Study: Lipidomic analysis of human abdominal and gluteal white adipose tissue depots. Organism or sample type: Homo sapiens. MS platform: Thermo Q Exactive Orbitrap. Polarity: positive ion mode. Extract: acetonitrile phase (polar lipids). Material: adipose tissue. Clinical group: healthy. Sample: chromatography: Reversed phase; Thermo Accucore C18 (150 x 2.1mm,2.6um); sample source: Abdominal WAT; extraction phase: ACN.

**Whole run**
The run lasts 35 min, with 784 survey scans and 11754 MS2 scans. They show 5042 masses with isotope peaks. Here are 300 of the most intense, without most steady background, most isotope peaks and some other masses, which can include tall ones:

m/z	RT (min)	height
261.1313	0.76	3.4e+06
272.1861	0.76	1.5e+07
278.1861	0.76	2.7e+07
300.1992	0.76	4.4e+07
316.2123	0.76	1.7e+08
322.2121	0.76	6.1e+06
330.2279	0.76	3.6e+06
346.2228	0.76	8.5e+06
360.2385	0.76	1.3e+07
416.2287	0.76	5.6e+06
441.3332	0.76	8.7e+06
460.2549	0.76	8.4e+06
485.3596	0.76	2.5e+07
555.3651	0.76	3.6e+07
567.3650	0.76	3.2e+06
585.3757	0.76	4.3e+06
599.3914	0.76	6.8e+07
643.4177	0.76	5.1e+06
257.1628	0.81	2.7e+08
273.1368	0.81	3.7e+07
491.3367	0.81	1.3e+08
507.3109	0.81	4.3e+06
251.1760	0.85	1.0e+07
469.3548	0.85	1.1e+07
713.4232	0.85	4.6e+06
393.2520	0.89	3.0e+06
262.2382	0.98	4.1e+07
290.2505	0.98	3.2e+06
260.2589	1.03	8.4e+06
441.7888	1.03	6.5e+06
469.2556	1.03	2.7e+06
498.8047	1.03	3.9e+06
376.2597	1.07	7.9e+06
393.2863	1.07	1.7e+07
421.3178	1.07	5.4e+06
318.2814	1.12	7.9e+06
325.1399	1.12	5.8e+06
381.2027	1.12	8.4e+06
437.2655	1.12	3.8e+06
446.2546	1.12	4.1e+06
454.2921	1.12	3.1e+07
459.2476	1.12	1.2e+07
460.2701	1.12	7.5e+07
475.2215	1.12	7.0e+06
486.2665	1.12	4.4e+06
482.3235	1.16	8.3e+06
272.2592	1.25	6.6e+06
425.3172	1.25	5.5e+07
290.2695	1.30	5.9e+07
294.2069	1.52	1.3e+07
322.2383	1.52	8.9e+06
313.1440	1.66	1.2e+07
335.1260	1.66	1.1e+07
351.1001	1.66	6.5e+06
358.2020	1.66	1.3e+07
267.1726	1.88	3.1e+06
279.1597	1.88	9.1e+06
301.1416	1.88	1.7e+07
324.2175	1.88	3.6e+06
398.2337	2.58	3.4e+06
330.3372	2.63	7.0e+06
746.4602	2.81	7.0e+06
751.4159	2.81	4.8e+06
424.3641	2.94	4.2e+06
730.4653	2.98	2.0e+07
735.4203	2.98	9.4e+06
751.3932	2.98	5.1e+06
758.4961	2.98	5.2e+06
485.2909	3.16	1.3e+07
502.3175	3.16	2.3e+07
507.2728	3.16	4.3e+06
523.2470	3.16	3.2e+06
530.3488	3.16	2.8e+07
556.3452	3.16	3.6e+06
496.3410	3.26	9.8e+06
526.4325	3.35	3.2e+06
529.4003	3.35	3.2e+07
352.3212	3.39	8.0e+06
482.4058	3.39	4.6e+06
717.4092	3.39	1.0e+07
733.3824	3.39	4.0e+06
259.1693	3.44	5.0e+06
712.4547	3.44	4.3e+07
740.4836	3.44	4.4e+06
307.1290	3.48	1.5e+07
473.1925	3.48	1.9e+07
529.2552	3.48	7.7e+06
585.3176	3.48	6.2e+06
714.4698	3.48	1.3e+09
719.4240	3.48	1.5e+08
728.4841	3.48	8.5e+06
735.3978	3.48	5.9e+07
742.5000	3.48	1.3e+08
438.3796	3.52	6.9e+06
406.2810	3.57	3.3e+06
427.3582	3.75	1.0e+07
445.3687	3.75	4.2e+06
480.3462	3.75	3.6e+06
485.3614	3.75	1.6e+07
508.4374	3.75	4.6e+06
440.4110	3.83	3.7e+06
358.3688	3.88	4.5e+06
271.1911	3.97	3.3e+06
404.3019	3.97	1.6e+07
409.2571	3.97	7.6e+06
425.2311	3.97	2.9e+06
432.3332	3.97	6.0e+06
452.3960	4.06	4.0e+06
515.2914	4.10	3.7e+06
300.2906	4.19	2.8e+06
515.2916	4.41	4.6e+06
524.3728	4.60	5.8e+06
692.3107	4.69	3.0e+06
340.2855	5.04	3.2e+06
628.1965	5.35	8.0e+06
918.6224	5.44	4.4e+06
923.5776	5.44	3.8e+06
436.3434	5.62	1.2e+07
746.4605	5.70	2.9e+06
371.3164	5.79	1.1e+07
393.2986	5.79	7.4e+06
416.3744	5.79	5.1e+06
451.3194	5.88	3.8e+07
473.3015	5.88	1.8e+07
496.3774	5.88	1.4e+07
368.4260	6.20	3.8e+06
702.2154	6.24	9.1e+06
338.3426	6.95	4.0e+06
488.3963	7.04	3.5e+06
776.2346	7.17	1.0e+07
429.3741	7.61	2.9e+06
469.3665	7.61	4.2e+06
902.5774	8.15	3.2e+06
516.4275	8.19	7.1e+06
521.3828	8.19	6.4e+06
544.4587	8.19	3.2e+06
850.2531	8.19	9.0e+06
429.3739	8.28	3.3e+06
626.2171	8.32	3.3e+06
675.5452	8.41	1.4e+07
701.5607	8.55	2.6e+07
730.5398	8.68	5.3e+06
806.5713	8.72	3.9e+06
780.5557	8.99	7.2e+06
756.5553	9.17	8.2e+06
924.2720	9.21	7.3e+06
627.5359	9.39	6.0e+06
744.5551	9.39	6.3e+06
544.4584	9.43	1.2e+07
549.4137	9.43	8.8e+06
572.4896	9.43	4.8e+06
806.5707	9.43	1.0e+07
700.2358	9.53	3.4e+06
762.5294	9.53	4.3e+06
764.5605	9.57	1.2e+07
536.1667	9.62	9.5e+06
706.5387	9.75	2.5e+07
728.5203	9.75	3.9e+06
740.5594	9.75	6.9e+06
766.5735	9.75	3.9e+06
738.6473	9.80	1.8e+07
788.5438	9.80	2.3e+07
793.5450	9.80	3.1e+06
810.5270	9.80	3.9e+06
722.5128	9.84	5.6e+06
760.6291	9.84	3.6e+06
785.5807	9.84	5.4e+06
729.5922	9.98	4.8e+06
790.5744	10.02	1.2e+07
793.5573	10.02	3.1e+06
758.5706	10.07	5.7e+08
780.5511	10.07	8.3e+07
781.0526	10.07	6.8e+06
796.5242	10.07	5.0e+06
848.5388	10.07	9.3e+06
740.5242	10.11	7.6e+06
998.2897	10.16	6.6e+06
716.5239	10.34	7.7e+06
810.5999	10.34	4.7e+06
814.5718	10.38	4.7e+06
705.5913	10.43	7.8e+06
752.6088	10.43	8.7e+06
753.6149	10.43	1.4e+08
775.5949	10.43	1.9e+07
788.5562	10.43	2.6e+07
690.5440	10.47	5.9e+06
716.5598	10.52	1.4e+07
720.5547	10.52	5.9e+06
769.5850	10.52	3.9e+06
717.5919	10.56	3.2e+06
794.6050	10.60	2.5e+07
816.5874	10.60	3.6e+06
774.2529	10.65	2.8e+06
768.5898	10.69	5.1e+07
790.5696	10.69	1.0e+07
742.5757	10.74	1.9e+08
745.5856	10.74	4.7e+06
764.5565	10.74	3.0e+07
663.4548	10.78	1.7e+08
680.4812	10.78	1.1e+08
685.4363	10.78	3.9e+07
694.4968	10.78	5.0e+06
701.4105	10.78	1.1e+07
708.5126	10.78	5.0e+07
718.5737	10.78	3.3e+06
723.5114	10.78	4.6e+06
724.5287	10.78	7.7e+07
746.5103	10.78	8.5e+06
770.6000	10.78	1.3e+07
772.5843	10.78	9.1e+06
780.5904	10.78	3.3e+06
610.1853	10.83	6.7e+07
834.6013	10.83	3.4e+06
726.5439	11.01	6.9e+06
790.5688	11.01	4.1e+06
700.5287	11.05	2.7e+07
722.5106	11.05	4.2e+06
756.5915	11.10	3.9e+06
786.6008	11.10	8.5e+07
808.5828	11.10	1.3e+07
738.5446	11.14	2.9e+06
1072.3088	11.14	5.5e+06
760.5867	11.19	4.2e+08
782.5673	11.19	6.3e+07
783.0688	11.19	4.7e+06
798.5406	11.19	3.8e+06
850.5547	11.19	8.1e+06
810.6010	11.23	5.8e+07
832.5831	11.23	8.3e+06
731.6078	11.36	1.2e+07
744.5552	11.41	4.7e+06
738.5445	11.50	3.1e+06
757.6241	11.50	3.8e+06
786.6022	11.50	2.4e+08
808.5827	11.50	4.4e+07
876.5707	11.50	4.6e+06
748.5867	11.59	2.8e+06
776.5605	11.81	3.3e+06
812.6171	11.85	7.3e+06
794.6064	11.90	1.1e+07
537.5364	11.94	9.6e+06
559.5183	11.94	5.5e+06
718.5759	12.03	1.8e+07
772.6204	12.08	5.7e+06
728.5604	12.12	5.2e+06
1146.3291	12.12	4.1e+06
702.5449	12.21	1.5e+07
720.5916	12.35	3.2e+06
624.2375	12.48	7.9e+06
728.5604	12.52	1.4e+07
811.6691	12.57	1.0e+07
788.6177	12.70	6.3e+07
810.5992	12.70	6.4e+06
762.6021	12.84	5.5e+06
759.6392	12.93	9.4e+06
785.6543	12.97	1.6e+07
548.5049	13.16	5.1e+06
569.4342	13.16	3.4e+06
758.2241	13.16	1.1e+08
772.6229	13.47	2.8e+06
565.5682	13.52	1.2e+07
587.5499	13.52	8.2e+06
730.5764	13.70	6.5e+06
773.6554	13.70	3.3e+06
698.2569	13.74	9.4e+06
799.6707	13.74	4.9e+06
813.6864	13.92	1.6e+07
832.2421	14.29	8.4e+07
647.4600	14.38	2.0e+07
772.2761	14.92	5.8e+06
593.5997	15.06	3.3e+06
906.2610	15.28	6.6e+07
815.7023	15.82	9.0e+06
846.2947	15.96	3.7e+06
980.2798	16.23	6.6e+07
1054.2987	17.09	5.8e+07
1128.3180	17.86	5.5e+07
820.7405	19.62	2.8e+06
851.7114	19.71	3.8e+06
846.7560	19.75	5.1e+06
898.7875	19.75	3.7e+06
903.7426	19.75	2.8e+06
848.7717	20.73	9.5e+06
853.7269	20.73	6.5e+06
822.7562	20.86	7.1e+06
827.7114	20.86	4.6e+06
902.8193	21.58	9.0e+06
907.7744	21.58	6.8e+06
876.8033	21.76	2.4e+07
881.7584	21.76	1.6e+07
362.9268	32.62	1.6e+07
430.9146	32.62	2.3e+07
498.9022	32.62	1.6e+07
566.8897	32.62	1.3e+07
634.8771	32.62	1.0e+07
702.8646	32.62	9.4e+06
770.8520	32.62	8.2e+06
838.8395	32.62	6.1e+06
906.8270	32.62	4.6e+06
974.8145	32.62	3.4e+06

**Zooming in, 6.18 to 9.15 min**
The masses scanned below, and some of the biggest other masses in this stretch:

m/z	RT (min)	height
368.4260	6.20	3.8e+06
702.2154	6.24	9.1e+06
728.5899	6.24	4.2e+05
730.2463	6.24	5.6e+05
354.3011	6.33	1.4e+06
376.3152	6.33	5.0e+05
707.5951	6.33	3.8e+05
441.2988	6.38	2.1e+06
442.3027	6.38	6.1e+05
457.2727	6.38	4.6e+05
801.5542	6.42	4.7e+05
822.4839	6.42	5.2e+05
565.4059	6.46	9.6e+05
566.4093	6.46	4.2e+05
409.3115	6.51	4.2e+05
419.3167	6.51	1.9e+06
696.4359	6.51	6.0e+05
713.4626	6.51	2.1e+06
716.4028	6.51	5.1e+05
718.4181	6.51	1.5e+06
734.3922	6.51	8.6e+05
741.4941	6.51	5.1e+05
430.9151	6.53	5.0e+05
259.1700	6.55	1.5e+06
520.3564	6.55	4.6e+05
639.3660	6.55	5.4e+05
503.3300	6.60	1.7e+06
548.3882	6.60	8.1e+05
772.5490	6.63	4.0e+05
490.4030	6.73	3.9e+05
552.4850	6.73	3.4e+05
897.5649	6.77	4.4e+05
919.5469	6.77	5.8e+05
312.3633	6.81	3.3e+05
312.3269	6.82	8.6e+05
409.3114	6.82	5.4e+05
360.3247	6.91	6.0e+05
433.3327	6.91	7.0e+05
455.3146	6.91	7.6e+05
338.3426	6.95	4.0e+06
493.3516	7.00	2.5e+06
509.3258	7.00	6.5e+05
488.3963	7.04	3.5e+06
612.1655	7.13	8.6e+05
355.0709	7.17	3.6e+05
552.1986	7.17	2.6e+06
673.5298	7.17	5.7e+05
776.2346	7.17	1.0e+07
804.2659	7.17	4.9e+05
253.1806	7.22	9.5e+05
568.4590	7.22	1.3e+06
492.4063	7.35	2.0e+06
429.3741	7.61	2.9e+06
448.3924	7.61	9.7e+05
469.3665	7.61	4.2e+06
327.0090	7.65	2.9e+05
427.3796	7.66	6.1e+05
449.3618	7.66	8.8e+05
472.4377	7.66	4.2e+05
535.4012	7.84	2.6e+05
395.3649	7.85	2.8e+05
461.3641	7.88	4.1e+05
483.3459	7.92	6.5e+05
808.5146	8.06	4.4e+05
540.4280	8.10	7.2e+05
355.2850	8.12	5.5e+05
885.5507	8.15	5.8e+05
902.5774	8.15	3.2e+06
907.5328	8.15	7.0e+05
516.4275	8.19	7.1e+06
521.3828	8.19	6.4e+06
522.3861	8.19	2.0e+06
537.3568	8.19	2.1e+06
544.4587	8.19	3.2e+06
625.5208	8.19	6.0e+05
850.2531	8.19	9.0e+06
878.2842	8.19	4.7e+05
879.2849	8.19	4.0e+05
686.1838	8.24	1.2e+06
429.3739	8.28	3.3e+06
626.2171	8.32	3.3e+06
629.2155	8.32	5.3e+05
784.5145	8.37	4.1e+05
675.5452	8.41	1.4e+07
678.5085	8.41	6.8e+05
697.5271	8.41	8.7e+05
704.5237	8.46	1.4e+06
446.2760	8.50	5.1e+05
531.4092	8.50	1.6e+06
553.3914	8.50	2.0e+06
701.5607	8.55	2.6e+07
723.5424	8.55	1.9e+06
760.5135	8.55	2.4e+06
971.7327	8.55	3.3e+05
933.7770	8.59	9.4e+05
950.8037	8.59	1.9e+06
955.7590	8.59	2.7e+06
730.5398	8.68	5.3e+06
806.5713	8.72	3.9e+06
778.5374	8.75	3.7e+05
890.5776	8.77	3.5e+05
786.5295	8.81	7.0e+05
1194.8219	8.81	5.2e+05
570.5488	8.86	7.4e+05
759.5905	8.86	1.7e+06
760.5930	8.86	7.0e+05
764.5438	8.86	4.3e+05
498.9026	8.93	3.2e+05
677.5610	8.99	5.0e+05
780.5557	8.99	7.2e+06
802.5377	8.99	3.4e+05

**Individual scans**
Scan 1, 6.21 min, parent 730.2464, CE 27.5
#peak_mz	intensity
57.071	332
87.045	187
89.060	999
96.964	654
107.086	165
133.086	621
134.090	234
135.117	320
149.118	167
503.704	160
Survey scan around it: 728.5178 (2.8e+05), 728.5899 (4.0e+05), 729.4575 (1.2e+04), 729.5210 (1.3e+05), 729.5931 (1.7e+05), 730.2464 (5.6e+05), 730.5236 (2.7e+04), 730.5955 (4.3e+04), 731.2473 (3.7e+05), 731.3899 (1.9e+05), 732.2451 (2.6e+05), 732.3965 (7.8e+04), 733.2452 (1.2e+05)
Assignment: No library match. No confident formula. Small ions: 149.118 C7H17O3+, 135.117 C10H15+, 133.086 C6H13O3+, 107.086 C8H11+, 89.060 C4H9O2+, 87.045 C4H7O2+.

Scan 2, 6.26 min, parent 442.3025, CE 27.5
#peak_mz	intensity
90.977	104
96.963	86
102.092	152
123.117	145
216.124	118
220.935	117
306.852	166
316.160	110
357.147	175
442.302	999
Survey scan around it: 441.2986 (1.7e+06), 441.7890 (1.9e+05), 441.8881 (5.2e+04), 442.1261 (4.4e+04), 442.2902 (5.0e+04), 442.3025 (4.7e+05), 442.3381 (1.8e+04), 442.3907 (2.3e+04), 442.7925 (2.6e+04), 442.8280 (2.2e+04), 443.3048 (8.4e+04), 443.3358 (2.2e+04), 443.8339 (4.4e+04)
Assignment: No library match. No confident formula. Small ions: 123.117 C9H15+, 102.092 C5H12NO+.

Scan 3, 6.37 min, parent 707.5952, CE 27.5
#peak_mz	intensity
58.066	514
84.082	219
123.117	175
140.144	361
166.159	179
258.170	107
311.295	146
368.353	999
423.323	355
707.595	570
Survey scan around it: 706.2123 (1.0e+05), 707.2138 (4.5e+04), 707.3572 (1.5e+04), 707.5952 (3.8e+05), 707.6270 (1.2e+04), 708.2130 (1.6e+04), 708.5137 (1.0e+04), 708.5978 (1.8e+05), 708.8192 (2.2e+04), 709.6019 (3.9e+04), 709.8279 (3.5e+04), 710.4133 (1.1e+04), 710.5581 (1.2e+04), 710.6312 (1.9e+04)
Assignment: Tentative composition C42H79N2O6+. Estimated probability 0.61.
Peaks:
  707.595 C42H79N2O6+ (precursor)
  423.323 C24H43N2O4+
  368.353 C23H46NO2+
  311.295 C20H39O2+
  258.170 C13H24NO4+
  166.159 C11H20N+
  140.144 C9H18N+
  123.117 C9H15+
  84.082 C5H10N+
  58.066 C3H8N+
Candidates for C42H78N2O6 [M+H]+, with the chance of each:
  CCCCCCCCCCCCCCCCCC(=O)OCCN1C(C)(C)CC(OC(=O)CCC(=O)OC2CC(C)(C)NC(C)(C)C2)CC1(C)C (in silico): 0.12
  something else: 0.88

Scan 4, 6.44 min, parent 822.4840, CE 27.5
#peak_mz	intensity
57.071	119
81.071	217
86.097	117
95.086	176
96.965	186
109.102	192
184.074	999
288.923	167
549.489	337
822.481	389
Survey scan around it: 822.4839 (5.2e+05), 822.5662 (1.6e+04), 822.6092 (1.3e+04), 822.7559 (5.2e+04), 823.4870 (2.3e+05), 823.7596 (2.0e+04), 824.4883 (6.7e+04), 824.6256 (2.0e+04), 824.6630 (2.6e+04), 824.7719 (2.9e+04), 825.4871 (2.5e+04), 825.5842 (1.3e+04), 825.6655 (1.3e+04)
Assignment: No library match. No confident formula. Small ions: 109.102 C8H13+, 95.086 C7H11+, 86.097 C5H12N+, 81.071 C6H9+.

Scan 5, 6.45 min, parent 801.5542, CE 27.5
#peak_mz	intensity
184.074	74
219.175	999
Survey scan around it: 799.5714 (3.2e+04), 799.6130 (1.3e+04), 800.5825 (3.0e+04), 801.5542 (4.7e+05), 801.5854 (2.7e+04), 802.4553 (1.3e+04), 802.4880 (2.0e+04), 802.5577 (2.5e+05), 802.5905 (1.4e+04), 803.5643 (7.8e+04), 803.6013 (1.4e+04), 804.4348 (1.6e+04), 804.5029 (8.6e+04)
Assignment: Likely Irganox 3114, CC(C)(C)c1cc(Cn2c(=O)n(Cc3cc(C(C)(C)C)c(O)c(C(C)(C)C)c3)c(=O)n(Cc3cc(C(C)(C)C)c(O)c(C(C)(C)C)c3)c2=O)cc(C(C)(C)C)c1O (C48H69N3O6, [M+NH4]+). A better scan would help confirm this. Estimated probability 0.72.
Peaks:
  219.175 C15H23O+
Candidates for C48H69N3O6 [M+NH4]+, with the chance of each:
  Irganox 3114, CC(C)(C)c1cc(Cn2c(=O)n(Cc3cc(C(C)(C)C)c(O)c(C(C)(C)C)c3)c(=O)n(Cc3cc(C(C)(C)C)c(O)c(C(C)(C)C)c3)c2=O)cc(C(C)(C)C)c1O: 0.72
  something else: 0.28

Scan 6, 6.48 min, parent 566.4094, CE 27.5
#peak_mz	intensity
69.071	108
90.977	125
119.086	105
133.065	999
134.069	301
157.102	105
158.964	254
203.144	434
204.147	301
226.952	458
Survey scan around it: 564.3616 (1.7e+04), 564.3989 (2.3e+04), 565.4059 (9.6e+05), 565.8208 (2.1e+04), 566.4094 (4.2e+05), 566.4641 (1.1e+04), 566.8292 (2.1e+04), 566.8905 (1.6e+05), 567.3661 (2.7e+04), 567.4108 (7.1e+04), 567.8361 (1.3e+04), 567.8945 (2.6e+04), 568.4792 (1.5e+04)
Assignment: [M+H]+ of C40H52O2: Canthaxanthin (Euglenanone), CC(C=CC=C(C)C=CC1=C(C)C(=O)CCC1(C)C)=CC=CC=C(C)C=CC=C(C)C=CC1=C(C)C(=O)CCC1(C)C, or an isomer much like it. What was isolated is the M+1 isotope of that ion. Estimated probability 0.91.

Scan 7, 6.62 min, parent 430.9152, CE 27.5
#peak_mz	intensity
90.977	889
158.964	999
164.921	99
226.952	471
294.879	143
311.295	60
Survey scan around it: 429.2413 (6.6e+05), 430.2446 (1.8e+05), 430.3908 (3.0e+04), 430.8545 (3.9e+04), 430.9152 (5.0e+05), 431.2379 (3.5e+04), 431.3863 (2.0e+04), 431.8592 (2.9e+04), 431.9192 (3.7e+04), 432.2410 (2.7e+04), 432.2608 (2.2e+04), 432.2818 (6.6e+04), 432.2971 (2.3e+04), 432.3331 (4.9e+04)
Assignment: Reads as salt cluster ion. Estimated probability 0.84.

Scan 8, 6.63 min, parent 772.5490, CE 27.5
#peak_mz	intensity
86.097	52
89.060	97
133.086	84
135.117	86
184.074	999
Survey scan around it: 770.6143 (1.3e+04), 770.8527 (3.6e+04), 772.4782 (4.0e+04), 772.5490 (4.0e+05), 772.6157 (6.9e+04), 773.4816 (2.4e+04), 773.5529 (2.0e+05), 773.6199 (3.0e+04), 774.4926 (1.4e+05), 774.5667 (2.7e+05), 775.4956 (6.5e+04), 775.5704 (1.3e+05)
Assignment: Probably PC 34:3;O, C42H78NO9P, as [M+H]+. A better scan would help confirm this. Estimated probability 0.81.
Peaks:
  184.074 C5H15NO4P+
  135.117 C10H15+
  86.097 C5H12N+

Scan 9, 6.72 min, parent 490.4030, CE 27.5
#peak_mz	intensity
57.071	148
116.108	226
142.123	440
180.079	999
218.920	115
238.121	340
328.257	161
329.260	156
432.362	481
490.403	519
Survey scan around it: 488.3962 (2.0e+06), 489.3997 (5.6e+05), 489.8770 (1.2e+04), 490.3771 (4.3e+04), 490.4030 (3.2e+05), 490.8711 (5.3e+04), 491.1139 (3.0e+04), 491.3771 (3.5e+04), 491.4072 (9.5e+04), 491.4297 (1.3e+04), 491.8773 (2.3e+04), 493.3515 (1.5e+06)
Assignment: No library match. Candidate ion formulas, none certain: C27H57NO4P+, score 0.21; C28H57ClNO3+, score 0.18. Small ions: 142.123 C8H16NO+, 116.108 C6H14NO+.

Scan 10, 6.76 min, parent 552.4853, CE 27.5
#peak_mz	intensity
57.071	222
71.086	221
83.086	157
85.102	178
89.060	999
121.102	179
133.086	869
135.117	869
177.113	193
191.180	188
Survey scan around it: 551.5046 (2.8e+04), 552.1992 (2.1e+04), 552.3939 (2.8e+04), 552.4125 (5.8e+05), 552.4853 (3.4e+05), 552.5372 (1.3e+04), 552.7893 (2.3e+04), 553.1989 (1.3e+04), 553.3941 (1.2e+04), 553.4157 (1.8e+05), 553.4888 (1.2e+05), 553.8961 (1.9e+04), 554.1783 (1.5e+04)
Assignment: Likely formula C30H62O7 ([M+NH4]+, ion C30H66NO7+). Estimated probability 0.73. The spectrum may be mixed.
Peaks:
  191.180 C14H23+
  135.117 C10H15+
  121.102 C9H13+
  85.102 C6H13+
  83.086 C6H11+
  71.086 C5H11+
  57.071 C4H9+
Candidates for C30H62O7 [M+NH4]+, with the chance of each:
  CCCCCCCCCCCCCCCCCCOCCOCCOCCOCCOCCOCCO: 0.41
  something else: 0.59

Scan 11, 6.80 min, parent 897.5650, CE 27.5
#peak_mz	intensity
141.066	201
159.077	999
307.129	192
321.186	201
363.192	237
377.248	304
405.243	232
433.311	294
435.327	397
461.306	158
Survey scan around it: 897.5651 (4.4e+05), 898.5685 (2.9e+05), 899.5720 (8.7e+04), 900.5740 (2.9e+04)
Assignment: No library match. No confident formula. Small ions: 159.077 C6H11N2O3+, 141.066 C6H9N2O2+.

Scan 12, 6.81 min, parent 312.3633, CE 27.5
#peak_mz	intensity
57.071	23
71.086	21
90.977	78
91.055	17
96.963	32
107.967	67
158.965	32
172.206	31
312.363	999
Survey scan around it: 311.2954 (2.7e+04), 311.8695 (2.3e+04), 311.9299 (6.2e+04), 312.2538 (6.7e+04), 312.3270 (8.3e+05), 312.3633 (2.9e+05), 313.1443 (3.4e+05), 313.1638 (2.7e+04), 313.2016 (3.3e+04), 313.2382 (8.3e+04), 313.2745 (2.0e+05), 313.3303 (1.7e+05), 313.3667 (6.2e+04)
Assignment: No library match. No confident formula. Small ions: 172.206 C11H26N+, 91.055 C7H7+, 71.086 C5H11+. The spectrum may be mixed.

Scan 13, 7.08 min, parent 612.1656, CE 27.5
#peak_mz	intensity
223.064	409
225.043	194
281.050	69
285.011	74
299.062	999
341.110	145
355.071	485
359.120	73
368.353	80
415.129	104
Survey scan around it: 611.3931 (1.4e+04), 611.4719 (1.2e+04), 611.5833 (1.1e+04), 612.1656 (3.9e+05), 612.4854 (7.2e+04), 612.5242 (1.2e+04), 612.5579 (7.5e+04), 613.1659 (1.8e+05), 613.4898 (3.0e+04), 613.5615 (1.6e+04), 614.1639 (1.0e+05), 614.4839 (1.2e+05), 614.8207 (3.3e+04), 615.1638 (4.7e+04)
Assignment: Reads as siloxane background ion. Estimated probability 0.95.

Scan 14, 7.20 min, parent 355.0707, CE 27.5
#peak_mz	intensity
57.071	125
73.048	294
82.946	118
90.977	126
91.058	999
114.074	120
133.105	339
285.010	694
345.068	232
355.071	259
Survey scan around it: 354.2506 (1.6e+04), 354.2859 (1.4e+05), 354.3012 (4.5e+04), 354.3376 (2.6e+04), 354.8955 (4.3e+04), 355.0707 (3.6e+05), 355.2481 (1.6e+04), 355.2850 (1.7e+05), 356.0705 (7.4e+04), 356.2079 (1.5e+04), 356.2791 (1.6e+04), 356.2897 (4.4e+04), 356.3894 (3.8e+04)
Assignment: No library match. No confident formula.

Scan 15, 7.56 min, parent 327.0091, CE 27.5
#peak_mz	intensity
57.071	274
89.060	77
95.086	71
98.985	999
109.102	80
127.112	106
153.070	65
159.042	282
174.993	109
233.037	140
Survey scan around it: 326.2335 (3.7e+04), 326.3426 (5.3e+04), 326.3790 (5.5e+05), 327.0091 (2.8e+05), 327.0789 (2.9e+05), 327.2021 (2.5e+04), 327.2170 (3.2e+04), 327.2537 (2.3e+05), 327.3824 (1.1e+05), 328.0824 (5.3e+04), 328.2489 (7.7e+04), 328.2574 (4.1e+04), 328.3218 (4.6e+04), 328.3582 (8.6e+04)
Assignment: Tentative composition C9H19Cl3O4P+. The spectrum may be mixed.

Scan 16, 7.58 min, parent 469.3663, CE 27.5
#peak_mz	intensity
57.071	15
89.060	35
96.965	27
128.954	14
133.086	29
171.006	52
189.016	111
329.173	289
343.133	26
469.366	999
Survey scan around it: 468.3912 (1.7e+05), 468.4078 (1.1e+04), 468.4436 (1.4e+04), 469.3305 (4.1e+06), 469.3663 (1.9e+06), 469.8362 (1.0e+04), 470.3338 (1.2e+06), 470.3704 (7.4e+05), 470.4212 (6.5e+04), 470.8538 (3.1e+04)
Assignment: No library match. No confident formula. Small ions: 133.086 C6H13O3+, 89.060 C4H9O2+. The spectrum may be mixed.

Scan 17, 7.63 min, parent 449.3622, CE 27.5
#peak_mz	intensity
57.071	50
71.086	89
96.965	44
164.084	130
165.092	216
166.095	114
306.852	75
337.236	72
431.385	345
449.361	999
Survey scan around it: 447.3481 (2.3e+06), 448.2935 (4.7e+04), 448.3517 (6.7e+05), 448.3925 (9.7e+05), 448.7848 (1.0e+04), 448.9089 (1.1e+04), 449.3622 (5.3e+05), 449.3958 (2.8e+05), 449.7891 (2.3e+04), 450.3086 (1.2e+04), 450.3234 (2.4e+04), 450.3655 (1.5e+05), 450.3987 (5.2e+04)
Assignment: The ion is C26H50NaO4+. This ion alone may not settle the call.

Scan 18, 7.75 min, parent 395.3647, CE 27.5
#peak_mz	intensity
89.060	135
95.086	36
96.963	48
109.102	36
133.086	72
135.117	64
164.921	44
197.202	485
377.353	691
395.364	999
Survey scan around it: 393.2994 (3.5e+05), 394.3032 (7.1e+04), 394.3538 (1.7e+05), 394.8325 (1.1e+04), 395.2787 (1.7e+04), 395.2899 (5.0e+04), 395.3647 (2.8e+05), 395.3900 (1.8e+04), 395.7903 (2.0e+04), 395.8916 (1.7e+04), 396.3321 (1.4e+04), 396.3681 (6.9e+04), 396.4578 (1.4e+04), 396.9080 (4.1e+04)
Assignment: Tentative composition C24H47N2O2+. Estimated probability 0.78.
Peaks:
  395.364 C24H47N2O2+ (precursor)
  377.353 C24H45N2O+ loss of H2O
  197.202 C12H25N2+
  135.117 C10H15+
  109.102 C8H13+
  95.086 C7H11+
Candidates for C24H46N2O2 [M+H]+, with the chance of each:
  1,14-diazacyclohexacosane-2,15-dione, O=C1CCCCCCCCCCCNC(=O)CCCCCCCCCCCN1: 0.35
  something else: 0.65

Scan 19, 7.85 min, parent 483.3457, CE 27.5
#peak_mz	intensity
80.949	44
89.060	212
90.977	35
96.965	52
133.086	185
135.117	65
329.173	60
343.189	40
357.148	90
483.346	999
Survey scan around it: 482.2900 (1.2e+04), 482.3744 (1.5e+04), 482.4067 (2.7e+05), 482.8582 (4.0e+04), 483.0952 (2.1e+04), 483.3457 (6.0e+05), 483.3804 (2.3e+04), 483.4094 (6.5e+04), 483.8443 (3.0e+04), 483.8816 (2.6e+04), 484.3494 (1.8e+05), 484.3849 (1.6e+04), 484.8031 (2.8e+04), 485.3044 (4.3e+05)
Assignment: Likely formula C29H48O4 ([M+Na]+, ion C29H48NaO4+). Estimated probability 0.87. Likely class: Benzene and substituted derivatives.
Peaks:
  483.346 C29H48NaO4+ (precursor)
  343.189 C19H28NaO4+
  329.173 C18H26NaO4+
  135.117 C10H15+
Candidates for C29H48O4 [M+Na]+, with the chance of each:
  1-O-decyl 2-O-undecyl benzene-1,2-dicarboxylate, CCCCCCCCCCCOC(=O)c1ccccc1C(=O)OCCCCCCCCCC: 0.18
  CC(C)CCCCCCCCOC(=O)c1ccccc1C(=O)OCCCCCCCC(C)C: 0.06
  something else: 0.76

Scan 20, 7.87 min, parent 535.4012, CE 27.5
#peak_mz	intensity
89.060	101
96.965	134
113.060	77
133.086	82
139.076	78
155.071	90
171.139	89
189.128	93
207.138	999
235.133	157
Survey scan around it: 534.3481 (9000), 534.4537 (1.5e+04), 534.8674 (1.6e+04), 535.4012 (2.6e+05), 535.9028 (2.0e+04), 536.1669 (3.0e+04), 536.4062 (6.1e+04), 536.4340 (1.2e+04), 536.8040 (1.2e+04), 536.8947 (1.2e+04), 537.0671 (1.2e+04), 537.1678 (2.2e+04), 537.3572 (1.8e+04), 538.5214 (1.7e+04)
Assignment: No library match. Candidate ion formulas, none certain: C32H55O6+, score 0.71. If C32H55O6+: peaks explained: 235.133 C14H19O3+, 207.138 C13H19O2+, 189.128 C13H17O+, 171.139 C10H19O2+, 155.071 C8H11O3+, 139.076 C8H11O2+, 113.060 C6H9O2+.

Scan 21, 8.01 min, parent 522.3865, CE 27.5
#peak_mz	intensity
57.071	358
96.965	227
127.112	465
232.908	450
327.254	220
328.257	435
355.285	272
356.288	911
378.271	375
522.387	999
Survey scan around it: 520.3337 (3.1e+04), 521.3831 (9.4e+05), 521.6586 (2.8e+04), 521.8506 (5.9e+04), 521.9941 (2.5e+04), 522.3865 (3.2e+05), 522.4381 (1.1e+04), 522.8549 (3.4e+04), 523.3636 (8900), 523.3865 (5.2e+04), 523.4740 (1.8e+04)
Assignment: The ion is C29H54NaO6+. What was isolated is the M+1 isotope of that ion.

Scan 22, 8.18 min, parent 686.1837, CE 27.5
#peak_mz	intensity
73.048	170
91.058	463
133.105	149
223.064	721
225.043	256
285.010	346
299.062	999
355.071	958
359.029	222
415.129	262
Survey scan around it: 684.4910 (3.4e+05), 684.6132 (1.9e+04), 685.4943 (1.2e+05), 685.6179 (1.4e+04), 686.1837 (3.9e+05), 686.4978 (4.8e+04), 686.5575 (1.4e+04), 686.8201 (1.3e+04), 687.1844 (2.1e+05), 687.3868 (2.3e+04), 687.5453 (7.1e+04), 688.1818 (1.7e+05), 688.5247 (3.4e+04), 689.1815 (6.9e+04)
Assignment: Reads as siloxane background ion. Estimated probability 0.95.

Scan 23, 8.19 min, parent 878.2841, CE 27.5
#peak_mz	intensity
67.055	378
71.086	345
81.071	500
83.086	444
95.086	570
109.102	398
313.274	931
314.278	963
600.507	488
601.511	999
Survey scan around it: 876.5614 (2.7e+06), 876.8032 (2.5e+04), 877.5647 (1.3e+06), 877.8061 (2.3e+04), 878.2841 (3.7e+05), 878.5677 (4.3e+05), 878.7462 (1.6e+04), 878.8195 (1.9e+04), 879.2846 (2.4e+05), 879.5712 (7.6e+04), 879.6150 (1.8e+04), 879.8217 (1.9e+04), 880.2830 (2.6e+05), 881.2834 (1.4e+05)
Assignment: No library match. No confident formula. Small ions: 109.102 C8H13+, 95.086 C7H11+, 81.071 C6H9+. The spectrum may be mixed.

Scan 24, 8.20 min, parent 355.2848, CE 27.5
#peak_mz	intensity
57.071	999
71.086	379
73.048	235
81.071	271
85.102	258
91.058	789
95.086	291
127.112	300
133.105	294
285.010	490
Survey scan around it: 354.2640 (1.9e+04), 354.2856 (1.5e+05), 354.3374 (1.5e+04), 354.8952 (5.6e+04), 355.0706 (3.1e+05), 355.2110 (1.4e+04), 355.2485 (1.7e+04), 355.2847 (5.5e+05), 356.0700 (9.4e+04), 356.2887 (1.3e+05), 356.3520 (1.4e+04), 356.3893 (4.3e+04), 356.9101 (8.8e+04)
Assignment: Tentative composition C21H39O4+. May be an in-source fragment. Estimated probability 0.70.
Peaks:
  127.112 C8H15O+
  95.086 C7H11+
  85.102 C6H13+
  81.071 C6H9+
  71.086 C5H11+
  57.071 C4H9+

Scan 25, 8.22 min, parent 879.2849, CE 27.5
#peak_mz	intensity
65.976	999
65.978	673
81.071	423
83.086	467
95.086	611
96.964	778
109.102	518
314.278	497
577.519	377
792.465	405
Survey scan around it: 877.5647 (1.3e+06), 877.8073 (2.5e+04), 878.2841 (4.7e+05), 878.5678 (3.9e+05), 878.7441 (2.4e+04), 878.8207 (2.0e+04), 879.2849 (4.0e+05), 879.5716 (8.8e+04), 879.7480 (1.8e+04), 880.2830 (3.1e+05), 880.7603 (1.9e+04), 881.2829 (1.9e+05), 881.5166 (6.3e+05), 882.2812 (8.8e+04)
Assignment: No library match. No confident formula. Small ions: 109.102 C8H13+, 95.086 C7H11+, 81.071 C6H9+.

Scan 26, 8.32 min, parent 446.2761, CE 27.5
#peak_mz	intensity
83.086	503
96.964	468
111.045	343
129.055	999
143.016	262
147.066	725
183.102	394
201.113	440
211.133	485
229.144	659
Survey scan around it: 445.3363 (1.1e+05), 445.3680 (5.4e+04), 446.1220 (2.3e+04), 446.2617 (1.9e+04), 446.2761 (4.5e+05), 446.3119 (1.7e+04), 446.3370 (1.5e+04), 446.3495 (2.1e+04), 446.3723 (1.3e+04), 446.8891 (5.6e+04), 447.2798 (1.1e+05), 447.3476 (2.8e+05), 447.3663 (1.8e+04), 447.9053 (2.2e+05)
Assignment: Likely formula C22H36O8 ([M+NH4]+, ion C22H40NO8+). Estimated probability 0.89.
Peaks:
  229.144 C12H21O4+
  211.133 C12H19O3+
  201.113 C10H17O4+
  183.102 C10H15O3+
  147.066 C6H11O4+
  129.055 C6H9O3+
  111.045 C6H7O2+
  83.086 C6H11+
Candidates for C22H36O8 [M+NH4]+, with the chance of each:
  O=C1CCCCC(=O)OCCCCOC(=O)CCCCC(=O)OCCCCCCO1 (in silico): 0.09
  CC1(C)COC(=O)CCCCC(=O)OCC(C)(C)COC(=O)CCCCC(=O)OC1: 0.04
  O=C1CCCCCCC(=O)OCCCCOC(=O)CCCCC(=O)OCCCCO1 (in silico): 0.03
  something else: 0.84

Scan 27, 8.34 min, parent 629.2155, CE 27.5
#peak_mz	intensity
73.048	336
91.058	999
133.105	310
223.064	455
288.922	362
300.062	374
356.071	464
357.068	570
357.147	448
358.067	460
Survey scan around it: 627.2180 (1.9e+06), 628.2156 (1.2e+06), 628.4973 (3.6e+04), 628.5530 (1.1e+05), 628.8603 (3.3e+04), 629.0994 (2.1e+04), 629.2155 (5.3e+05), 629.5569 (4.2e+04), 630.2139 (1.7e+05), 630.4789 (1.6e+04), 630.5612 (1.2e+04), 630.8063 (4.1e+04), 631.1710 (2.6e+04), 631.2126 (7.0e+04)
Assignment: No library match. No confident formula.

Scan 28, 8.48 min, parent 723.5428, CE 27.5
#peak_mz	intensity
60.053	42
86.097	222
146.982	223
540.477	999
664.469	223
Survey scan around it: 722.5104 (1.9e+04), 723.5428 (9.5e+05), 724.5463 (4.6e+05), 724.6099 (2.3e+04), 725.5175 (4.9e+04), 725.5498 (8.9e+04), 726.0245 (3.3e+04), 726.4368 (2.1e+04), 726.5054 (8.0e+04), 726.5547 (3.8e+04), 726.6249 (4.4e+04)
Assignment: Lipid SM 34:2;O2 (C39H77N2O6P, [M+Na]+); chains and positions are not fixed. Estimated probability 0.99.
Peaks:
  664.469 C36H68NNaO6P+ loss of C3H9N
  540.477 C34H63NNaO2+
  146.982 C2H5NaO4P+
  86.097 C5H12N+

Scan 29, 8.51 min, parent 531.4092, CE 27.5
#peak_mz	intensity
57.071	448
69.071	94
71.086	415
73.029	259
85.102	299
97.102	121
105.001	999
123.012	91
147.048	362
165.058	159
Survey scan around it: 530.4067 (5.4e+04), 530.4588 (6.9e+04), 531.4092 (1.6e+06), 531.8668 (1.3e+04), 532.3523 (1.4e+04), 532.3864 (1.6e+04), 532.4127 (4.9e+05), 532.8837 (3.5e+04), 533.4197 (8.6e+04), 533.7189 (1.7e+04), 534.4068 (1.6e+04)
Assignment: Likely CCCCCCCCCCCCOC(=O)CCSCCC(=O)OCCCCCCC(O)CCCCC or a close isomer (C30H58O5S, [M+H]+). Estimated probability 0.85.
Peaks:
  165.058 C6H13O3S+
  147.048 C6H11O2S+
  123.012 C3H7O3S+
  105.001 C3H5O2S+
  97.102 C7H13+
  85.102 C6H13+
  73.029 C3H5O2+
  71.086 C5H11+
  69.071 C5H9+
  57.071 C4H9+

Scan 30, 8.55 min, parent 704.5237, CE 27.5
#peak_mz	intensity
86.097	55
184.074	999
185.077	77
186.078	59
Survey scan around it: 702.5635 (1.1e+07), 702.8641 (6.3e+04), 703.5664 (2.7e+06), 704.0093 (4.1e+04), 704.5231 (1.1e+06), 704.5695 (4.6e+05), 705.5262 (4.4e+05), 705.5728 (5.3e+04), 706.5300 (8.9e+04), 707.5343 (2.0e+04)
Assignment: Fragments are those of a phosphatidylcholine. Mass fits PC 30:1, C38H74NO8P, as [M+H]+.
Peaks:
  184.074 C5H15NO4P+
  86.097 C5H12N+

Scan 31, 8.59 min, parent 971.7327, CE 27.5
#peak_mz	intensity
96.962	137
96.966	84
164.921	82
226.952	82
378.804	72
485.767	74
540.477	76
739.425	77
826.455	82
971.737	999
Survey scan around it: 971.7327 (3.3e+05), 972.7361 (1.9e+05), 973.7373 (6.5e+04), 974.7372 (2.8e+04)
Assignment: Tentative composition C57H104KO9+. This ion alone may not settle the call.

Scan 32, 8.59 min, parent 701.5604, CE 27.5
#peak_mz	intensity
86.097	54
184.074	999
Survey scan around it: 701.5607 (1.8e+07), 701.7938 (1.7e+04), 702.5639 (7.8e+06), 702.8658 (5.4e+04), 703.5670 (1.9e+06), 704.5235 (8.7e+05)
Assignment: Elutes with scan 28, and together they fit one molecule, C39H77N2O6P, as [M+Na]+ there and [M+H]+ here. Lipid: SM 34:2;O2 (C39H77N2O6P, [M+H]+).
Peaks:
  184.074 C5H15NO4P+
  86.097 C5H12N+

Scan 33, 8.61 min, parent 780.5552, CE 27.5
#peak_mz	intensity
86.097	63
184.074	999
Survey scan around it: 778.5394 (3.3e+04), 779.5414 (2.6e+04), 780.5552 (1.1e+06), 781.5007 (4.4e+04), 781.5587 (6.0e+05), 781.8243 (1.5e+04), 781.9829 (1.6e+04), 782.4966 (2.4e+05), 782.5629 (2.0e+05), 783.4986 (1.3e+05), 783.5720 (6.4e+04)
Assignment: Likely formula C44H78NO8P ([M+H]+, ion C44H79NO8P+). Estimated probability 1.00. Likely class: Glycerophospholipids.
Peaks:
  184.074 C5H15NO4P+
  86.097 C5H12N+

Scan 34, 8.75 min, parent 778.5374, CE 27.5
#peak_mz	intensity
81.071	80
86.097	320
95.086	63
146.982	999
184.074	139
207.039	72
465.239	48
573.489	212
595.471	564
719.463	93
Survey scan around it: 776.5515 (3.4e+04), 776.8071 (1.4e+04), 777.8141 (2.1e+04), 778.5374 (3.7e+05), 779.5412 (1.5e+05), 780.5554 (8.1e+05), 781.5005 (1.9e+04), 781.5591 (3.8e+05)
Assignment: Likely formula C42H78NO8P ([M+Na]+, ion C42H78NNaO8P+). Estimated probability 0.93. Likely class: Glycerophospholipids.
Peaks:
  719.463 C39H69NaO8P+ loss of C3H9N
  573.489 C37H65O4+
  465.239 C23H39NaO6P+
  207.039 C5H13NaO5P+
  146.982 C2H5NaO4P+
  95.086 C7H11+
  86.097 C5H12N+
  81.071 C6H9+

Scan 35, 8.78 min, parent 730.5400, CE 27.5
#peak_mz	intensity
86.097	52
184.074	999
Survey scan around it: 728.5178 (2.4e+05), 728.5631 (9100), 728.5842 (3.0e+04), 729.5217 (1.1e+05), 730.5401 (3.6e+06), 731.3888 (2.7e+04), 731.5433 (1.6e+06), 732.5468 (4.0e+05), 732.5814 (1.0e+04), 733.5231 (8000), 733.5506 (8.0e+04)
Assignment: The ion is C40H77NO8P+. Estimated probability 1.00.
Peaks:
  184.074 C5H15NO4P+
  86.097 C5H12N+

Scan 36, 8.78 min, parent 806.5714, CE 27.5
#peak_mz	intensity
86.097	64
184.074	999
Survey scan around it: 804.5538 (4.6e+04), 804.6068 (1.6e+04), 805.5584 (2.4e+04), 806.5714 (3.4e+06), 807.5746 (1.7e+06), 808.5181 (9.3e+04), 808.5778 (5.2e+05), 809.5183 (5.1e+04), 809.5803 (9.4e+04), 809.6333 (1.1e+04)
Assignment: Lipid PC 38:6 (C46H80NO8P, [M+H]+); chains and positions are not fixed. Estimated probability 0.97.
Peaks:
  184.074 C5H15NO4P+
  86.097 C5H12N+

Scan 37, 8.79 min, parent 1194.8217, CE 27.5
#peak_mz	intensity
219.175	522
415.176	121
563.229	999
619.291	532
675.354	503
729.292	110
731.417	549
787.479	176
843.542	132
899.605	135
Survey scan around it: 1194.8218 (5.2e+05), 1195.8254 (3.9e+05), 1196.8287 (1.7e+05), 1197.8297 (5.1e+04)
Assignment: Tentative composition C73H112NO12+. Estimated probability 0.35.
Peaks:
  899.605 C56H83O9+
  843.542 C52H75O9+
  787.479 C48H67O9+
  731.417 C44H59O9+
  729.292 C41H45O12+
  675.354 C40H51O9+
  415.176 C23H27O7+
  219.175 C15H23O+

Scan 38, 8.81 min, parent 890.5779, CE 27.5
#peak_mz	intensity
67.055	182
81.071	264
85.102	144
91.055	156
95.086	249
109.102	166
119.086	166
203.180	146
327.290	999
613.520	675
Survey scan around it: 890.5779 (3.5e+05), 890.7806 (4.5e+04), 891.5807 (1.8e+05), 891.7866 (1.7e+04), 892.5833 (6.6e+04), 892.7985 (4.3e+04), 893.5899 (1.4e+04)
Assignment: Level 3: PI 37:4 | C46H81O13P | [M+NH4]+.
Peaks:
  613.520 C40H69O4+
  327.290 C20H39O3+
  203.180 C15H23+
  119.086 C9H11+
  109.102 C8H13+
  95.086 C7H11+
  91.055 C7H7+
  85.102 C6H13+
  81.071 C6H9+
  67.055 C5H7+

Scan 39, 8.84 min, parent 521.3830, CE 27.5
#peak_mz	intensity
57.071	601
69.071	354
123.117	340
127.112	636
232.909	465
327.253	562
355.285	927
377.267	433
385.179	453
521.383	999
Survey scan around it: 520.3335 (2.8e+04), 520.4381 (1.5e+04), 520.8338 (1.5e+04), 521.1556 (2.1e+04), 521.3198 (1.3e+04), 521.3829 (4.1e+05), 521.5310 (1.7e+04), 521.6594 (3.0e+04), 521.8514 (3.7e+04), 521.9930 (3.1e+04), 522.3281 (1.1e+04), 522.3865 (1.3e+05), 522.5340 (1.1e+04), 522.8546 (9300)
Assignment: Likely formula C29H54O6 ([M+Na]+, ion C29H54NaO6+). Estimated probability 0.95.
Peaks:
  521.383 C29H54NaO6+ (precursor)
  377.267 C21H38NaO4+
  355.285 C21H39O4+
  327.253 C19H35O4+
  127.112 C8H15O+
  123.117 C9H15+
  69.071 C5H9+
  57.071 C4H9+

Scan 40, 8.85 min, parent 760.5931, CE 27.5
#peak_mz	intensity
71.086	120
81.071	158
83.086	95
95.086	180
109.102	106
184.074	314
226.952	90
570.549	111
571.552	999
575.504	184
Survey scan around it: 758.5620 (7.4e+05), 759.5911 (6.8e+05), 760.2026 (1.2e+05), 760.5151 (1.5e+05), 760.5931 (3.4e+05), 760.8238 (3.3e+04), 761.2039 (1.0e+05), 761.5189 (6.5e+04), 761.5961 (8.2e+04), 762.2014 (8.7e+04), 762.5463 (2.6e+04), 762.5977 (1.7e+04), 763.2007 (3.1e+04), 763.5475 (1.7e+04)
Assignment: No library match. No confident formula. Small ions: 109.102 C8H13+, 95.086 C7H11+, 81.071 C6H9+.

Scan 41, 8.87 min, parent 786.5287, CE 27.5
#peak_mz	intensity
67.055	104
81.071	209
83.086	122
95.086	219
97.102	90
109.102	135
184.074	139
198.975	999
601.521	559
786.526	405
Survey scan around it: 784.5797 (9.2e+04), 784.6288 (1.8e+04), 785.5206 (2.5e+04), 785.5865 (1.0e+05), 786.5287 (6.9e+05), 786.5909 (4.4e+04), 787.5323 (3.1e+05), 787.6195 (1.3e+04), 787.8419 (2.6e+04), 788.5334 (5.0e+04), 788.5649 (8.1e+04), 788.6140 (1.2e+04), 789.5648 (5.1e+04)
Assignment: [M+H]+ of PS 36:3, C42H76NO10P (rule-based lipid annotation).
Peaks:
  786.526 C42H77NO10P+ (precursor)
  601.521 C39H69O4+
  109.102 C8H13+
  97.102 C7H13+
  95.086 C7H11+
  83.086 C6H11+
  81.071 C6H9+
  67.055 C5H7+

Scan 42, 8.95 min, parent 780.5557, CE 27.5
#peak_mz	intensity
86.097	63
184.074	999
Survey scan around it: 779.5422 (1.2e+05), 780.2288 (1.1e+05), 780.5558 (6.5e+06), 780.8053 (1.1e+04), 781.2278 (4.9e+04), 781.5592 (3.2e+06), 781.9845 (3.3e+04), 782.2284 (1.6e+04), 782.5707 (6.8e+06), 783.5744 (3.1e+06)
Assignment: Likely formula C44H78NO8P ([M+H]+, ion C44H79NO8P+). Estimated probability 1.00. Likely class: Glycerophospholipids.
Peaks:
  184.074 C5H15NO4P+
  86.097 C5H12N+

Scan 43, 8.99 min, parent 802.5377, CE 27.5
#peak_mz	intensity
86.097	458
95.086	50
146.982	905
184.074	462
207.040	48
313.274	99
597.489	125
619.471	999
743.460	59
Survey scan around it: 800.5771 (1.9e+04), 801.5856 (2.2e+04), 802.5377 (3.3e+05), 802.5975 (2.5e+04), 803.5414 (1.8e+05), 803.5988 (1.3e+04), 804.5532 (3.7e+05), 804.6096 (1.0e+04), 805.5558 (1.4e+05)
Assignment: This mass peaks at the same time as that of scan 33, and together they fit one molecule, C44H78NO8P, as [M+H]+ there and [M+Na]+ here. The ion is then C44H78NNaO8P+.
Peaks:
  313.274 C19H37O3+
  207.040 C5H13NaO5P+
  146.982 C2H5NaO4P+
  95.086 C7H11+
  86.097 C5H12N+

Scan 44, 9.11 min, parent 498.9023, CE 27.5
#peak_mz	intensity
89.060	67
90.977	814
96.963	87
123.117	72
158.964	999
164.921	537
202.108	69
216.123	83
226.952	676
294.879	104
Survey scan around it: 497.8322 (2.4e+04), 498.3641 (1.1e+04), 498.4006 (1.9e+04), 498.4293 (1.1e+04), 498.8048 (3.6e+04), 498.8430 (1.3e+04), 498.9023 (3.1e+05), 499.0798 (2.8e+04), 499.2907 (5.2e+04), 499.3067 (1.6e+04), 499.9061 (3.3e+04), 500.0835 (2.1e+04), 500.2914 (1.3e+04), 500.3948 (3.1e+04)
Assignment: Reads as salt cluster ion. Estimated probability 0.80.

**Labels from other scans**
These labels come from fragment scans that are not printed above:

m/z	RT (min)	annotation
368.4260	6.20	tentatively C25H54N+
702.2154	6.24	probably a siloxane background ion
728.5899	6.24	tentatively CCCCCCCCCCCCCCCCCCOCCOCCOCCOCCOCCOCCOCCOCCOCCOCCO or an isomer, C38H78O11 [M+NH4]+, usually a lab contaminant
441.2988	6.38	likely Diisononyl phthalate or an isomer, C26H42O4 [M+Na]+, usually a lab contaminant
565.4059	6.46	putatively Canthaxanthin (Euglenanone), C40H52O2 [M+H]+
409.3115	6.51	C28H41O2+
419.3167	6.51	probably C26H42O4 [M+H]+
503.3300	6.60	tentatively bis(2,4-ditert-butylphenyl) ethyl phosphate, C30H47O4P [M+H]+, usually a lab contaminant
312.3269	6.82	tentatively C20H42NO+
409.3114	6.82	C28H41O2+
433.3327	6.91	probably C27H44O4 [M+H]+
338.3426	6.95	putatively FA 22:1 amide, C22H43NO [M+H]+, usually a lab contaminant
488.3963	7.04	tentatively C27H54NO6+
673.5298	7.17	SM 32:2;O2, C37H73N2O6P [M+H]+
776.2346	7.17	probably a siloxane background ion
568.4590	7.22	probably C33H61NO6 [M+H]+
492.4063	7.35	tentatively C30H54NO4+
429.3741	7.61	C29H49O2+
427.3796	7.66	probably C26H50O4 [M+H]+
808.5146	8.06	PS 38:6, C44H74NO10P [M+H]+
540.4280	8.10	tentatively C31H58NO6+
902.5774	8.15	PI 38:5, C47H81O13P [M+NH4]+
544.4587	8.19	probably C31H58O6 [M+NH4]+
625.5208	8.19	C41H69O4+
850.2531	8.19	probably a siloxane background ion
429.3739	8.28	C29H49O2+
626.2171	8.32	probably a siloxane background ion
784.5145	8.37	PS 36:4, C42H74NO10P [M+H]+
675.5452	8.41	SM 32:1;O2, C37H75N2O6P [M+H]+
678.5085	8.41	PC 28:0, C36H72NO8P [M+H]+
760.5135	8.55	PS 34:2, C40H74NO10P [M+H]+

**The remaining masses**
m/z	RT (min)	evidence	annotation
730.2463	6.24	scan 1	unassigned
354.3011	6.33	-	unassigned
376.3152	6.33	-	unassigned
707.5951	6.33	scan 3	tentatively C42H79N2O6+
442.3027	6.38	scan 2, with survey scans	probably an isotope peak of 441.2988
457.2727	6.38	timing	probably [M+K]+ of the molecule that gives 441.2988 (likely Diisononyl phthalate or an isomer), usually a lab contaminant
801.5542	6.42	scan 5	likely Irganox 3114, C48H69N3O6 [M+NH4]+, usually a lab contaminant
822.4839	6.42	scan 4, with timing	probably [M+K]+ of the molecule that gives 801.5542 (likely Irganox 3114), usually a lab contaminant
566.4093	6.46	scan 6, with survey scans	probably an isotope peak of 565.4059
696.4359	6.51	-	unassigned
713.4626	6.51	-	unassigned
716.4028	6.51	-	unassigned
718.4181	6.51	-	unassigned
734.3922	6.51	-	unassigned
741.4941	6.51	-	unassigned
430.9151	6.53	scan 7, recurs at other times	probably a salt cluster ion (perhaps background, or a peak's tail)
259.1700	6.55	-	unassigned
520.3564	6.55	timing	probably [M+NH4]+ of the molecule that gives 503.3300 (tentatively bis(2,4-ditert-butylphenyl) ethyl phosphate), usually a lab contaminant
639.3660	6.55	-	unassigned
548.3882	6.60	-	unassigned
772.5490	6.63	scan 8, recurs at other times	likely PC 34:3;O, C42H78NO9P [M+H]+ (perhaps background, or a peak's tail)
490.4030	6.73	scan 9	unassigned
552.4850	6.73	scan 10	probably C30H62O7 [M+NH4]+ (the spectrum may be mixed), in a PEG-type series, so probably a contaminant
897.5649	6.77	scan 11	unassigned
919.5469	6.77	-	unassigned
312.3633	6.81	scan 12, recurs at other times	unassigned (perhaps background, or a peak's tail)
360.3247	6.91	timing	probably [M+Na]+ of the molecule that gives 338.3426 (putatively FA 22:1 amide), usually a lab contaminant
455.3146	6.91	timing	probably [M+Na]+ of the molecule that gives 433.3327 (C27H44O4)
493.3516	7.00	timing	probably [M+Na]+ of the molecule that gives 488.3963 (tentatively C27H50O6)
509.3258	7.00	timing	probably [M+K]+ of the molecule that gives 488.3963 (tentatively C27H50O6)
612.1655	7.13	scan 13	probably a siloxane background ion
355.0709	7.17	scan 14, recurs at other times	unassigned (perhaps background, or a peak's tail)
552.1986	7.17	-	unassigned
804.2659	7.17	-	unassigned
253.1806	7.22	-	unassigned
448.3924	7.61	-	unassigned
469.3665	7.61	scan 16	unassigned
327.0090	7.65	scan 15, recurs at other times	tentatively C9H19Cl3O4P+ (the spectrum may be mixed) (perhaps background, or a peak's tail)
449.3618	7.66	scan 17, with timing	probably [M+Na]+ of the molecule that gives 427.3796 (C26H50O4)
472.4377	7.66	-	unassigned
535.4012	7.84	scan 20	unassigned
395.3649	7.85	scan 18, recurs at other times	tentatively C24H47N2O2+ (perhaps background, or a peak's tail)
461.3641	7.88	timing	probably [M+H]+ of the molecule that gives 483.3459 (C29H48O4)
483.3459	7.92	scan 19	probably C29H48O4 [M+Na]+
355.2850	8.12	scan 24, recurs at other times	tentatively C21H39O4+ (perhaps background, or a peak's tail)
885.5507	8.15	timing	probably [M+H]+ of the molecule that gives 902.5774 (PI 38:5)
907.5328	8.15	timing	probably [M+Na]+ of the molecule that gives 902.5774 (PI 38:5)
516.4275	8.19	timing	probably [M+NH4]+ of the molecule that gives 521.3828 (C29H54O6)
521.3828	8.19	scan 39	probably C29H54O6 [M+Na]+
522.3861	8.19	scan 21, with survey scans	probably an isotope peak of 521.3828
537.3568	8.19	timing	probably [M+K]+ of the molecule that gives 521.3828 (C29H54O6)
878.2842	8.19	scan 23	unassigned
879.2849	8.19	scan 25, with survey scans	probably an isotope peak of 878.2842
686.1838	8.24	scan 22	probably a siloxane background ion
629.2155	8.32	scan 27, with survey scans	probably an isotope peak of 626.2171
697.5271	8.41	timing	probably [M+Na]+ of the molecule that gives 675.5452 (SM 32:1;O2)
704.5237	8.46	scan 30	PC 30:1, C38H74NO8P [M+H]+
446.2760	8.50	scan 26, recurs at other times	probably C22H36O8 [M+NH4]+ (perhaps background, or a peak's tail)
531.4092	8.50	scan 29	likely CCCCCCCCCCCCOC(=O)CCSCCC(=O)OCCCCCCC(O)CCCCC or an isomer, C30H58O5S [M+H]+, usually a lab contaminant
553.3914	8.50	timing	probably [M+Na]+ of the molecule that gives 531.4092 (likely CCCCCCCCCCCCOC(=O)CCSCCC(=O)OCCCCCCC(O)CCCCC or an isomer), usually a lab contaminant
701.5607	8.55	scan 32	SM 34:2;O2, C39H77N2O6P [M+H]+
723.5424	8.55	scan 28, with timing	probably [M+Na]+ of the molecule that gives 701.5607 (SM 34:2;O2)
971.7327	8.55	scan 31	tentatively C57H104KO9+, which with 933.7770, 955.7590 and 950.8037 fits [M+K]+ of C57H104O9
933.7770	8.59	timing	probably [M+H]+ of the molecule that gives 971.7327 (tentatively C57H104O9)
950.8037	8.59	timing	probably [M+NH4]+ of the molecule that gives 971.7327 (tentatively C57H104O9)
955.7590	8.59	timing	probably [M+Na]+ of the molecule that gives 971.7327 (tentatively C57H104O9)
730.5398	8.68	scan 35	C40H77NO8P+
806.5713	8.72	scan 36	PC 38:6, C46H80NO8P [M+H]+
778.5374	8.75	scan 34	probably C42H78NO8P [M+Na]+
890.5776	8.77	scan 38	PI 37:4, C46H81O13P [M+NH4]+
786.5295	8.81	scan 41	PS 36:3, C42H76NO10P [M+H]+
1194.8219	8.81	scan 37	tentatively C73H112NO12+
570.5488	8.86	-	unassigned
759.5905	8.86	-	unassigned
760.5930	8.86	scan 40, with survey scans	probably an isotope peak of 759.5905
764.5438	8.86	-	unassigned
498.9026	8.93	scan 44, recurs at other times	probably a salt cluster ion (perhaps background, or a peak's tail)
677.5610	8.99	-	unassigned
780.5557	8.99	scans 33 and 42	probably C44H78NO8P [M+H]+
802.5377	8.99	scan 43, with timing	probably [M+Na]+ of the molecule that gives 780.5557 (C44H78NO8P)

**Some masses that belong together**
- At 6.38 min, 2 masses probably come from one molecule, likely Diisononyl phthalate or an isomer (C26H42O4), usually a lab contaminant: 441.2988 [M+Na]+ and 457.2727 [M+K]+.
- At 6.42 min, 2 masses probably come from one molecule, likely Irganox 3114 (C48H69N3O6), usually a lab contaminant: 801.5542 [M+NH4]+ and 822.4839 [M+K]+.
- At 6.60 min, 2 masses probably come from one molecule, tentatively bis(2,4-ditert-butylphenyl) ethyl phosphate (C30H47O4P), usually a lab contaminant: 503.3300 [M+H]+ and 520.3564 [M+NH4]+.
- At 6.91 min, 2 masses probably come from one molecule, C27H44O4: 433.3327 [M+H]+ and 455.3146 [M+Na]+.
- At 6.95 min, 2 masses probably come from one molecule, putatively FA 22:1 amide (C22H43NO), usually a lab contaminant: 338.3426 [M+H]+ and 360.3247 [M+Na]+.
- At 7.04 min, 3 masses probably come from one molecule, C27H50O6: 488.3963 [M+NH4]+, 493.3516 [M+Na]+ and 509.3258 [M+K]+.
- At 7.66 min, 2 masses probably come from one molecule, C26H50O4: 427.3796 [M+H]+ and 449.3618 [M+Na]+.
- At 7.92 min, 2 masses probably come from one molecule, C29H48O4: 483.3459 [M+Na]+ and 461.3641 [M+H]+.
- At 8.15 min, 3 masses probably come from one molecule, PI 38:5 (C47H81O13P): 902.5774 [M+NH4]+, 885.5507 [M+H]+ and 907.5328 [M+Na]+.
- At 8.19 min, 3 masses probably come from one molecule, C29H54O6: 521.3828 [M+Na]+, 516.4275 [M+NH4]+ and 537.3568 [M+K]+.
- At 8.41 min, 2 masses probably come from one molecule, SM 32:1;O2 (C37H75N2O6P): 675.5452 [M+H]+ and 697.5271 [M+Na]+.
- At 8.50 min, 2 masses probably come from one molecule, likely CCCCCCCCCCCCOC(=O)CCSCCC(=O)OCCCCCCC(O)CCCCC or an isomer (C30H58O5S), usually a lab contaminant: 531.4092 [M+H]+ and 553.3914 [M+Na]+.
- At 8.55 min, 2 masses probably come from one molecule, SM 34:2;O2 (C39H77N2O6P): 701.5607 [M+H]+ and 723.5424 [M+Na]+.
- At 8.55 min, 4 masses probably come from one molecule, C57H104O9: 971.7327 [M+K]+, 933.7770 [M+H]+, 955.7590 [M+Na]+ and 950.8037 [M+NH4]+.
- At 8.99 min, 2 masses probably come from one molecule, C44H78NO8P: 780.5557 [M+H]+ and 802.5377 [M+Na]+.